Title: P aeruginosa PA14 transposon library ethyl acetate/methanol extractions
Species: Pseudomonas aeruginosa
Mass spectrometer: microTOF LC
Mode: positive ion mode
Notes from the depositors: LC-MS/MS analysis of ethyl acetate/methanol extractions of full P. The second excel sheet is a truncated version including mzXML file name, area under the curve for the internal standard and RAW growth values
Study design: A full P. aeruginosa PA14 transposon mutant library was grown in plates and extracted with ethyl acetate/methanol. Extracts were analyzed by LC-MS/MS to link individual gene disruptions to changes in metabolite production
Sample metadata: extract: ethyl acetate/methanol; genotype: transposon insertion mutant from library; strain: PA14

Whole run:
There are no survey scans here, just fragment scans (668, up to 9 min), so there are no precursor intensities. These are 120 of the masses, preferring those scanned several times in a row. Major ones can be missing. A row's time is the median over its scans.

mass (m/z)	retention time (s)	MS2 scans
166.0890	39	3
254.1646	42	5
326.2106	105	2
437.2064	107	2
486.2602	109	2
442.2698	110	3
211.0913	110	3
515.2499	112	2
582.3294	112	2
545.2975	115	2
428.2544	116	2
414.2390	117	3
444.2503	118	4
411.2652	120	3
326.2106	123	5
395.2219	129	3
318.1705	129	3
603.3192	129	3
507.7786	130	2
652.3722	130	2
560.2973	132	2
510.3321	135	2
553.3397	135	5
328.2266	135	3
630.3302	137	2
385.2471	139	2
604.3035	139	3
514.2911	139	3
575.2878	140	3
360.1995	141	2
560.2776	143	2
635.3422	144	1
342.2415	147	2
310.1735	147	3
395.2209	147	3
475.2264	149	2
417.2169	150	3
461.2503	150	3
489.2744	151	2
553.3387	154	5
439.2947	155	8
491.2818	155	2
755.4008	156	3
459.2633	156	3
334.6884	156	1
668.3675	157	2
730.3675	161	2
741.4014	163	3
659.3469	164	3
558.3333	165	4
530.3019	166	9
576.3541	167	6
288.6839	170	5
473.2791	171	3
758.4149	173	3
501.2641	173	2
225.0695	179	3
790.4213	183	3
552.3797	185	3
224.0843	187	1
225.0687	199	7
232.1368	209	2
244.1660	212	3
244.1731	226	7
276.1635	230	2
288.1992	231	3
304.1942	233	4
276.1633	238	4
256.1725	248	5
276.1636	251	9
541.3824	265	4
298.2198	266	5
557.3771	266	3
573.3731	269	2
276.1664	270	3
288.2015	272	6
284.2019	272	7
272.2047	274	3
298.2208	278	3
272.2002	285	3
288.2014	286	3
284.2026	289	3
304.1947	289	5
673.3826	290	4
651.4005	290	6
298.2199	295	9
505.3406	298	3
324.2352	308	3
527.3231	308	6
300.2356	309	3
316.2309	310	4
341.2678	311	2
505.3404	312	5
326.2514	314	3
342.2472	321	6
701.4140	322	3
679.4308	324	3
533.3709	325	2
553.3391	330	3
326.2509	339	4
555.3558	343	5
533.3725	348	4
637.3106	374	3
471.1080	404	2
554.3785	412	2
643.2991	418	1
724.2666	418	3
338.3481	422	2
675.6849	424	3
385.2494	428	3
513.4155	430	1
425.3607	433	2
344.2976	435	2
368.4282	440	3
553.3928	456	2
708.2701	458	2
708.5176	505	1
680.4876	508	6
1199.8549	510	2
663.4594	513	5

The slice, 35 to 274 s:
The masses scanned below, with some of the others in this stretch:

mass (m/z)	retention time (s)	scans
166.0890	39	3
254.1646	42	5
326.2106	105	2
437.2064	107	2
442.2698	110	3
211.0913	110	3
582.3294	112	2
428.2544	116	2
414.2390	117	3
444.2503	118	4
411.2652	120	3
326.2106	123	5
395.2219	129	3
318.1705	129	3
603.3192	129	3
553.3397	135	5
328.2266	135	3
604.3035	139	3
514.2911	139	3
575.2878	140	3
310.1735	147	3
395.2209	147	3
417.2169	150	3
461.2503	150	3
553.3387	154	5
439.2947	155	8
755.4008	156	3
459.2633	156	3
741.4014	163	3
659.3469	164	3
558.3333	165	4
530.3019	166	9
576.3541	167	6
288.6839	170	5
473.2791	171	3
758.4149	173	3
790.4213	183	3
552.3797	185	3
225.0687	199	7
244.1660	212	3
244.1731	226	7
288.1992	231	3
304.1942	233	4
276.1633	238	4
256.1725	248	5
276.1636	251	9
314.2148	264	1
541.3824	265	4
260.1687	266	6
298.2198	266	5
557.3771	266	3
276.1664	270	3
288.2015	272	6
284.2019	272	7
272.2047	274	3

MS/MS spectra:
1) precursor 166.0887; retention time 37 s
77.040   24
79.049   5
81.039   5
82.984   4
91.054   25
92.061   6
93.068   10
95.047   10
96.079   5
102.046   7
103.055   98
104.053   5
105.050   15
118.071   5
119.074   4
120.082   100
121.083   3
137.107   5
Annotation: [M+H]+ of C9H11NO2; a weak lead is Phenylalanine, NC(Cc1ccccc1)C(=O)O or something close to it.
Possible structures for C9H11NO2 [M+H]+ (probability): Phenylalanine, NC(Cc1ccccc1)C(=O)O, p=35%; something else, p=65%
Annotated peaks: 77.040 C6H5+ (C3H7NO2 lost); 91.054 C7H7+ (C2H5NO2 lost); 96.079 C6H10N+ (C3H2O2 lost); 103.055 C8H7+ (CH5NO2 lost); 120.082 C8H10N+ (CH2O2 lost)

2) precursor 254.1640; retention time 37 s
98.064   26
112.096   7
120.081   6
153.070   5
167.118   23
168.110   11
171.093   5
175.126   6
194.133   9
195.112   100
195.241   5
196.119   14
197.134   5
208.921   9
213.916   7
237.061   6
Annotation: C11H20N5O2+; most likely C11H19N5O2 as [M+H]+. No structure assigned. Class: Carboxylic acids and derivatives. A better scan would help confirm this.
Possible structures for C11H19N5O2 [M+H]+ (probability): Verpacamide A, NC(N)=NCCCC1NC(=O)C2CCCN2C1=O, p=39%; something else, p=61%
Annotated peaks: 120.081 C8H10N+; 167.118 C9H15N2O+ (C2H5N3O lost); 195.112 C10H15N2O2+ (CH5N3 lost); 196.119 C8H14N5O+ (C3H6O lost)

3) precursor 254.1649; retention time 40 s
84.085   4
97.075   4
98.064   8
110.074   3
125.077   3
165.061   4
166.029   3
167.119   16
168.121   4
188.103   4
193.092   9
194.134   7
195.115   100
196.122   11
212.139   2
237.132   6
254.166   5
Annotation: [M+H]+ of C11H19N5O2; a weak lead is Verpacamide A, NC(N)=NCCCC1NC(=O)C2CCCN2C1=O or something close to it.
Annotated peaks: 97.075 C5H9N2+; 167.119 C9H15N2O+ (C2H5N3O lost); 195.115 C10H15N2O2+ (CH5N3 lost); 237.132 C11H17N4O2+ (NH3 lost)

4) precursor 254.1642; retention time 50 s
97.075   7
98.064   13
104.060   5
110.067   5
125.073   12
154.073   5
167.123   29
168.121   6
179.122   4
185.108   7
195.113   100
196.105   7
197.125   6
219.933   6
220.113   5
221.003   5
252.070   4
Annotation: Best ion formula, uncertain: C11H20N5O2+. A better scan would help confirm this.
Possible structures for C11H19N5O2 [M+H]+ (probability): Verpacamide A, NC(N)=NCCCC1NC(=O)C2CCCN2C1=O, p=21%; something else, p=79%
Annotated peaks: 97.075 C5H9N2+; 154.073 C5H8N5O+; 195.113 C10H15N2O2+ (CH5N3 lost)

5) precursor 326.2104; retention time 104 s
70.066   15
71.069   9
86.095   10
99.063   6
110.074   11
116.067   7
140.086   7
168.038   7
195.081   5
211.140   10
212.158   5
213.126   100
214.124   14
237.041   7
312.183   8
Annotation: [M+H]+ of C16H27N3O4; a weak lead is Ile-Pro-Pro, CCC(C)C(N)C(=O)N1CCCC1C(=O)N1CCCC1C(=O)O or something close to it. Class: Polypeptides.
Possible structures for C16H27N3O4 [M+H]+ (probability): Ile-Pro-Pro, CCC(C)C(N)C(=O)N1CCCC1C(=O)N1CCCC1C(=O)O, p=34%; Leu-Pro-Pro, CC(C)CC(N)C(=O)N1CCCC1C(=O)N1CCCC1C(=O)O, p=30%; something else, p=36%
Annotated peaks: 70.066 C4H8N+; 86.095 C5H12N+; 168.038 C6H6N3O3+; 213.126 C15H17O+; 214.124 C14H16NO+

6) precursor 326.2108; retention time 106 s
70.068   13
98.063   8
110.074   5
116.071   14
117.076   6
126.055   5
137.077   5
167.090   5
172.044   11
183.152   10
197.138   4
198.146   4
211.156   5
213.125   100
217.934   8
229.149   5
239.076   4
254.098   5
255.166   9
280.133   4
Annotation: [M+H]+ of C16H27N3O4; a weak lead is Ile-Pro-Pro, CCC(C)C(N)C(=O)N1CCCC1C(=O)N1CCCC1C(=O)O or something close to it. A better scan would help confirm this.
Possible structures for C16H27N3O4 [M+H]+ (probability): Ile-Pro-Pro, CCC(C)C(N)C(=O)N1CCCC1C(=O)N1CCCC1C(=O)O, p=31%; Leu-Pro-Pro, CC(C)CC(N)C(=O)N1CCCC1C(=O)N1CCCC1C(=O)O, p=27%; something else, p=42%
Annotated peaks: 116.071 C5H10NO2+; 126.055 C6H8NO2+

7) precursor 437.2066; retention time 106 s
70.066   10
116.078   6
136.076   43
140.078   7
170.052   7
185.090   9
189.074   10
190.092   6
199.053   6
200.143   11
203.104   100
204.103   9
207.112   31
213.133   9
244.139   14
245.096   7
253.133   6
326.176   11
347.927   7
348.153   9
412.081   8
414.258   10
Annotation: Best ion formula, uncertain: C20H29N4O7+.
Annotated peaks: 70.066 C4H8N+; 136.076 C8H10NO+; 185.090 C8H13N2O3+; 200.143 C14H18N+; 203.104 C8H15N2O4+; 204.103 C12H14NO2+; 207.112 C11H15N2O2+; 213.133 C9H17N4O2+; 245.096 C18H13O+; 253.133 C16H17N2O+; 348.153 C17H22N3O5+ (C3H7NO2 lost)

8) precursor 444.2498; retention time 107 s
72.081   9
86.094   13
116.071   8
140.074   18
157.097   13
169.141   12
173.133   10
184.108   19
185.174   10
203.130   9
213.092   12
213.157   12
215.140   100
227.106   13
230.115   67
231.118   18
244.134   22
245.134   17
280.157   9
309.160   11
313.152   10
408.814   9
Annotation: C19H34N5O7+; most likely C19H33N5O7 as [M+H]+. No structure assigned. A better scan would help confirm this.
Possible structures for C19H33N5O7 [M+H]+ (probability): CC(C)C(NC(=O)C1CCCN1C(=O)C(NC(=O)C(N)CCC(N)=O)C(C)O)C(=O)O (in silico), p=11%; something else, p=89%
Annotated peaks: 72.081 C4H10N+; 116.071 C5H10NO2+; 157.097 C7H13N2O2+; 173.133 C13H17+; 184.108 C8H14N3O2+; 185.174 C9H21N4+; 213.092 C14H13O2+; 215.140 C10H19N2O3+; 227.106 C15H15O2+; 230.115 C9H16N3O4+; 244.134 C15H18NO2+

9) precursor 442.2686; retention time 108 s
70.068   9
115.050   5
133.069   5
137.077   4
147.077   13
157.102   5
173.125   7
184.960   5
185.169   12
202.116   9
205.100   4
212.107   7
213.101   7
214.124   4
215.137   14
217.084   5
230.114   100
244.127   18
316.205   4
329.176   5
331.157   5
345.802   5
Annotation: Best ion formula, uncertain: C20H36N5O6+. A better scan would help confirm this.
Possible structures for C20H35N5O6 [M+H]+ (probability): CCC(C)C(N)C(=O)NC(C(=O)N1CCCC1C(=O)NC(CC(N)=O)C(=O)O)C(C)C (in silico), p=7%; CC(C)CC(N)C(=O)NC(C(=O)N1CCCC1C(=O)NC(CC(N)=O)C(=O)O)C(C)C (in silico), p=3%; something else, p=90%
Annotated peaks: 115.050 C4H7N2O2+; 147.077 C5H11N2O3+; 157.102 C12H13+; 202.116 C8H16N3O3+; 205.100 C16H13+; 212.107 C14H14NO+; 213.101 C13H13N2O+; 214.124 C14H16NO+; 230.114 C9H16N3O4+; 316.205 C18H26N3O2+

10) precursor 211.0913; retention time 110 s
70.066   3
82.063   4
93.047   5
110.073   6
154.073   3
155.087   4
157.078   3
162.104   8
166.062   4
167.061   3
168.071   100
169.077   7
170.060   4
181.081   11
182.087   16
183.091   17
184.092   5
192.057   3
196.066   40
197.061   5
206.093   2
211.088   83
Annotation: Best ion formula, uncertain: C10H15N2OS+. This ion alone may not settle the call.
Annotated peaks: 155.087 C9H15S+ (CN2O lost); 181.081 C9H13N2S+ (CH2O lost); 211.088 C10H15N2OS+ (precursor)

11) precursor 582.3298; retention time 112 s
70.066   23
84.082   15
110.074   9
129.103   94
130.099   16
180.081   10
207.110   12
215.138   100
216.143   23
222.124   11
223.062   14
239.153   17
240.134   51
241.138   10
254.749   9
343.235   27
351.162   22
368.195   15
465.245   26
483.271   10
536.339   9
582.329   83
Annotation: C26H44N7O8+; most likely C26H43N7O8 as [M+H]+. No structure assigned. A better scan would help confirm this.
Annotated peaks: 70.066 C4H8N+; 84.082 C5H10N+; 129.103 C6H13N2O+; 180.081 C13H10N+; 207.110 C6H15N4O4+; 215.138 C10H19N2O3+; 222.124 C11H16N3O2+; 240.134 C11H18N3O3+; 368.195 C16H26N5O5+; 582.329 C26H44N7O8+ (precursor)

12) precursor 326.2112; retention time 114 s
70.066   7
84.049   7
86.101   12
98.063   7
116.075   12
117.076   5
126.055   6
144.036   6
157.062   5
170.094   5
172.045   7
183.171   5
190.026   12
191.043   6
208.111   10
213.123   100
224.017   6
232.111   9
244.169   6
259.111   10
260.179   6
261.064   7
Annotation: C16H28N3O4+; most likely C16H27N3O4 as [M+H]+. No structure assigned. A better scan would help confirm this.
Possible structures for C16H27N3O4 [M+H]+ (probability): Ile-Pro-Pro, CCC(C)C(N)C(=O)N1CCCC1C(=O)N1CCCC1C(=O)O, p=28%; Leu-Pro-Pro, CC(C)CC(N)C(=O)N1CCCC1C(=O)N1CCCC1C(=O)O, p=24%; something else, p=48%
Annotated peaks: 70.066 C4H8N+; 126.055 C6H8NO2+; 157.062 C6H9N2O3+; 208.111 C15H14N+; 213.123 C10H17N2O3+

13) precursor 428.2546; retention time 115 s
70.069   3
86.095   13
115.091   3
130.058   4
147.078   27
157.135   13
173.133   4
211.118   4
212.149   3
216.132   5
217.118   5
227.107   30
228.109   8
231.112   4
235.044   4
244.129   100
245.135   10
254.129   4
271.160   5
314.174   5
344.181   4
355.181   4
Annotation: Best ion formula, uncertain: C19H34N5O6+.
Possible structures for C19H33N5O6 [M+H]+ (probability): CCC(C)C(NC(=O)C(C)N)C(=O)N1CCCC1C(=O)NC(CCC(N)=O)C(=O)O (in silico), p=9%; CC(C)CC(NC(=O)C(C)N)C(=O)N1CCCC1C(=O)NC(CCC(N)=O)C(=O)O (in silico), p=4%; something else, p=87%
Annotated peaks: 86.095 C5H12N+; 157.135 C8H17N2O+; 216.132 C9H18N3O3+; 217.118 C9H17N2O4+; 227.107 C15H15O2+; 244.129 C10H18N3O4+; 271.160 C8H23N4O6+; 344.181 C15H26N3O6+ (C4H8N2 lost)

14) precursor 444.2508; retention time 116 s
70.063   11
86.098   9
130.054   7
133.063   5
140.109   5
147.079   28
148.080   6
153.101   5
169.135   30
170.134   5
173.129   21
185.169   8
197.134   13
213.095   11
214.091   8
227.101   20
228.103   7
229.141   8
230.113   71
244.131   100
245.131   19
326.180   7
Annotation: Best ion formula, uncertain: C19H34N5O7+. A better scan would help confirm this.
Annotated peaks: 86.098 C5H12N+; 140.109 C8H14NO+; 153.101 C8H13N2O+; 169.135 C9H17N2O+; 173.129 C8H17N2O2+; 197.134 C15H17+; 229.141 C12H21O4+; 230.113 C9H16N3O4+; 326.180 C14H24N5O4+

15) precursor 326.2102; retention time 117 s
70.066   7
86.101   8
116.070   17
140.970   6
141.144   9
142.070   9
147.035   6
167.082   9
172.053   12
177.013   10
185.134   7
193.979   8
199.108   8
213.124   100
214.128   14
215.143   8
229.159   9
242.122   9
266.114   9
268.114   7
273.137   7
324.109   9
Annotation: C16H28N3O4+; most likely C16H27N3O4 as [M+H]+. No structure assigned. A better scan would help confirm this.
Possible structures for C16H27N3O4 [M+H]+ (probability): Ile-Pro-Pro, CCC(C)C(N)C(=O)N1CCCC1C(=O)N1CCCC1C(=O)O, p=29%; Leu-Pro-Pro, CC(C)CC(N)C(=O)N1CCCC1C(=O)N1CCCC1C(=O)O, p=28%; something else, p=43%
Annotated peaks: 70.066 C4H8N+; 116.070 C5H10NO2+; 167.082 C8H11N2O2+; 185.134 C14H17+; 199.108 C9H15N2O3+; 213.124 C10H17N2O3+; 215.143 C15H19O+

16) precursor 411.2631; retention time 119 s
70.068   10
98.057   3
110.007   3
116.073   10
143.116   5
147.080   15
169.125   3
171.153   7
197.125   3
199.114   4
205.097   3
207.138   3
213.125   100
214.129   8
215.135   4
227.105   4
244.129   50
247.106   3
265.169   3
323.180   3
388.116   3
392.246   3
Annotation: [M+H]+ of C20H34N4O5; a weak lead is CC(C)C(N)C(=O)NC(C(=O)N1CCCC1C(=O)N1CCCC1C(=O)O)C(C)C or something close to it.
Annotated peaks: 143.116 C7H15N2O+; 147.080 C10H11O+; 227.105 C10H15N2O4+; 244.129 C10H18N3O4+

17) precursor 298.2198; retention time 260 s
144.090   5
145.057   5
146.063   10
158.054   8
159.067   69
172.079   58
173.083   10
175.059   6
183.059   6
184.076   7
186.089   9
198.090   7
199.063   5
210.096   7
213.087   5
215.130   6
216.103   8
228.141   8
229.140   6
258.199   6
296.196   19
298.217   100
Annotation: Best ion formula, uncertain: C20H28NO+. A better scan would help confirm this.

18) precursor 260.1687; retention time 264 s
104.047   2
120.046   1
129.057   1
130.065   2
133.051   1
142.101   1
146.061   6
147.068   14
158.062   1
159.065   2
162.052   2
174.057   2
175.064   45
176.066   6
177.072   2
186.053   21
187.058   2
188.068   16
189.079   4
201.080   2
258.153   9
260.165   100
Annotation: C16H22NO2+; most likely C16H21NO2 as [M+H]+. No structure assigned.
Possible structures for C16H21NO2 [M+H]+ (probability): 2-heptyl-3-hydroxy-4(1H)-Quinolone, CCCCCCCc1nc2ccccc2c(O)c1O, p=24%; something else, p=76%
Annotated peaks: 130.065 C9H8N+; 146.061 C9H8NO+; 174.057 C10H8NO2+ (C6H14 lost); 188.068 C11H10NO2+ (C5H12 lost); 260.165 C16H22NO2+ (precursor)

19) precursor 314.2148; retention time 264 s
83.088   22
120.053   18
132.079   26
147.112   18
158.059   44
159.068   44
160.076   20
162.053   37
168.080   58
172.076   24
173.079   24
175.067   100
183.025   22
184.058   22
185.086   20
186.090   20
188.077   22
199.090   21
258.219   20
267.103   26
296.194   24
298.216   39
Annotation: Best ion formula, uncertain: C20H28NO2+. A better scan would help confirm this.

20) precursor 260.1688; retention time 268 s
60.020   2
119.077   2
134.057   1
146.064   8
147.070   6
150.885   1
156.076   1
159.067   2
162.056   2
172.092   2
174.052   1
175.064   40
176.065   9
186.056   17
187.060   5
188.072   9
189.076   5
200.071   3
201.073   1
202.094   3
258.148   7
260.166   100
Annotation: Reads as calcium adduct ion (CaC15H26N+). A better scan would help confirm this.

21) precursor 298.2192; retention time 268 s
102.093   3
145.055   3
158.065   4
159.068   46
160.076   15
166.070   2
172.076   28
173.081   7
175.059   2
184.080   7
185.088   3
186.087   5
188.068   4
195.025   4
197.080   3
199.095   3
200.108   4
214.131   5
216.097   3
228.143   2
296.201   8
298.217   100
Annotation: [M+H]+ of C20H27NO; a weak lead is CCCCCCCCC=CCc1cc(=O)c2ccccc2[nH]1 or something close to it. Class: Quinolines and derivatives.
Annotated peaks: 102.093 C5H12NO+; 160.076 C10H10NO+; 172.076 C11H10NO+; 200.108 C13H14NO+ (C7H14 lost); 298.217 C20H28NO+ (precursor)

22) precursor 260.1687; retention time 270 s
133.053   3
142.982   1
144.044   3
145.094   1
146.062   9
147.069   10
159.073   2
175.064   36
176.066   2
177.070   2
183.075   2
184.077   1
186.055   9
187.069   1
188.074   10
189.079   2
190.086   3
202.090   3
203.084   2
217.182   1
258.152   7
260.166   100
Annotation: C16H22NO2+; most likely C16H21NO2 as [M+H]+. No structure assigned.
Possible structures for C16H21NO2 [M+H]+ (probability): 2-heptyl-3-hydroxy-4(1H)-Quinolone, CCCCCCCc1nc2ccccc2c(O)c1O, p=24%; something else, p=76%
Annotated peaks: 144.044 C9H6NO+; 146.062 C9H8NO+; 190.086 C11H12NO2+ (C5H10 lost); 260.166 C16H22NO2+ (precursor)

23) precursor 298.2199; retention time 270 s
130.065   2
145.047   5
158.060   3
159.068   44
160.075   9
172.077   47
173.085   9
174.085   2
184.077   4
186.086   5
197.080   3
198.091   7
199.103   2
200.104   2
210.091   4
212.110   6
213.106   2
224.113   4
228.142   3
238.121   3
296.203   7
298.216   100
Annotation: [M+H]+ of C20H27NO; a weak lead is CCCCCCCCC=CCc1cc(=O)c2ccccc2[nH]1 or something close to it.
Annotated peaks: 130.065 C9H8N+; 158.060 C10H8NO+; 172.077 C11H10NO+; 184.077 C12H10NO+; 198.091 C13H12NO+; 298.216 C20H28NO+ (precursor)

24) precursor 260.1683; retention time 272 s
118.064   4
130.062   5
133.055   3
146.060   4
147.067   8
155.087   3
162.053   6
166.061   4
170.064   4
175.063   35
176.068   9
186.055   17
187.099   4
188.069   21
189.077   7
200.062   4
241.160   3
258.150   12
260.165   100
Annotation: C16H22NO2+; most likely C16H21NO2 as [M+H]+. No structure assigned.
Possible structures for C16H21NO2 [M+H]+ (probability): 2-heptyl-3-hydroxy-4(1H)-Quinolone, CCCCCCCc1nc2ccccc2c(O)c1O, p=24%; something else, p=76%
Annotated peaks: 118.064 C8H8N+; 146.060 C9H8NO+; 155.087 C12H11+; 162.053 C9H8NO2+ (C7H14 lost); 188.069 C11H10NO2+ (C5H12 lost); 260.165 C16H22NO2+ (precursor)

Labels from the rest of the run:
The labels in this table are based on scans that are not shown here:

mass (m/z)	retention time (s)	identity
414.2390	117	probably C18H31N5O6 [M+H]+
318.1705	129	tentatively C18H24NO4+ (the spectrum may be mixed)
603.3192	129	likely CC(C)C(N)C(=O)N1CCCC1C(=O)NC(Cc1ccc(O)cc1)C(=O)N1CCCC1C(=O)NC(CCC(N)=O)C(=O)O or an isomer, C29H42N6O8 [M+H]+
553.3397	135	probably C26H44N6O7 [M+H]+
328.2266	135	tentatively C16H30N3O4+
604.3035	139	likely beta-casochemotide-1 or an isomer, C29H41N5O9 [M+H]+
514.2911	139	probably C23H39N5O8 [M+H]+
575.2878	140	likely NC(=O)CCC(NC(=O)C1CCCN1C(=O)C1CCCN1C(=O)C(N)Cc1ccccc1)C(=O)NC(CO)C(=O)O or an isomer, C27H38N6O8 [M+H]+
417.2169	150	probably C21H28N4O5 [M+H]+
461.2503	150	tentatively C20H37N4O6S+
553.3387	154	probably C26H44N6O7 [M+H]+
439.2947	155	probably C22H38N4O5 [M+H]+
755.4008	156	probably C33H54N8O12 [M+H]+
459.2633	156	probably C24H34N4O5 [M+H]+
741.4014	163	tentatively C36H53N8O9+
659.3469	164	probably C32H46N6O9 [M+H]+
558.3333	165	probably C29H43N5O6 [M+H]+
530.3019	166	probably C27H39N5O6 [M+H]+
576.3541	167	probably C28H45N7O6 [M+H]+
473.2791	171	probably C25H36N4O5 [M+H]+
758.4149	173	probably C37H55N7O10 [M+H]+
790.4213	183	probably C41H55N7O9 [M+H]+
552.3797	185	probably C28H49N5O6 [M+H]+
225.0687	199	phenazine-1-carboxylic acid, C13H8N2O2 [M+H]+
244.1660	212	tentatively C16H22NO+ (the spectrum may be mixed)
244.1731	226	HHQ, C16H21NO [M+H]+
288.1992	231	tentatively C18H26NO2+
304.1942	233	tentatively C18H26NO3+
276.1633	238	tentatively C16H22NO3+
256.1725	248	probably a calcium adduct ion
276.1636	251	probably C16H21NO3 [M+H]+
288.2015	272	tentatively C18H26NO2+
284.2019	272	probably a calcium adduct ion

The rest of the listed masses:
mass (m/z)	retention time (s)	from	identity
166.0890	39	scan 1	tentatively Phenylalanine or an isomer, C9H11NO2 [M+H]+
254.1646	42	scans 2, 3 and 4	tentatively Verpacamide A or an isomer, C11H19N5O2 [M+H]+
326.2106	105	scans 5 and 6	tentatively Ile-Pro-Pro or an isomer, C16H27N3O4 [M+H]+
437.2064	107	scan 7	tentatively C20H29N4O7+
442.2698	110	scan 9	tentatively C20H36N5O6+
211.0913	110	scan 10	tentatively C10H15N2OS+
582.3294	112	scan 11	probably C26H43N7O8 [M+H]+
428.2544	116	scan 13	tentatively C19H34N5O6+
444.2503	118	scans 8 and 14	probably C19H33N5O7 [M+H]+
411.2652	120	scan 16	tentatively CC(C)C(N)C(=O)NC(C(=O)N1CCCC1C(=O)N1CCCC1C(=O)O)C(C)C or an isomer, C20H34N4O5 [M+H]+
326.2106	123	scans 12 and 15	probably C16H27N3O4 [M+H]+
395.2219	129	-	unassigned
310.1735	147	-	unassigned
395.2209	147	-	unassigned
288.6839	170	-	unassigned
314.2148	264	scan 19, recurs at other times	tentatively C20H28NO2+ (perhaps background, or a peak's tail)
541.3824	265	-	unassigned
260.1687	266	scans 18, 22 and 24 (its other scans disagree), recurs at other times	probably C16H21NO2 [M+H]+ (perhaps background, or a peak's tail)
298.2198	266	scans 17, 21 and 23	tentatively CCCCCCCCC=CCc1cc(=O)c2ccccc2[nH]1 or an isomer, C20H27NO [M+H]+
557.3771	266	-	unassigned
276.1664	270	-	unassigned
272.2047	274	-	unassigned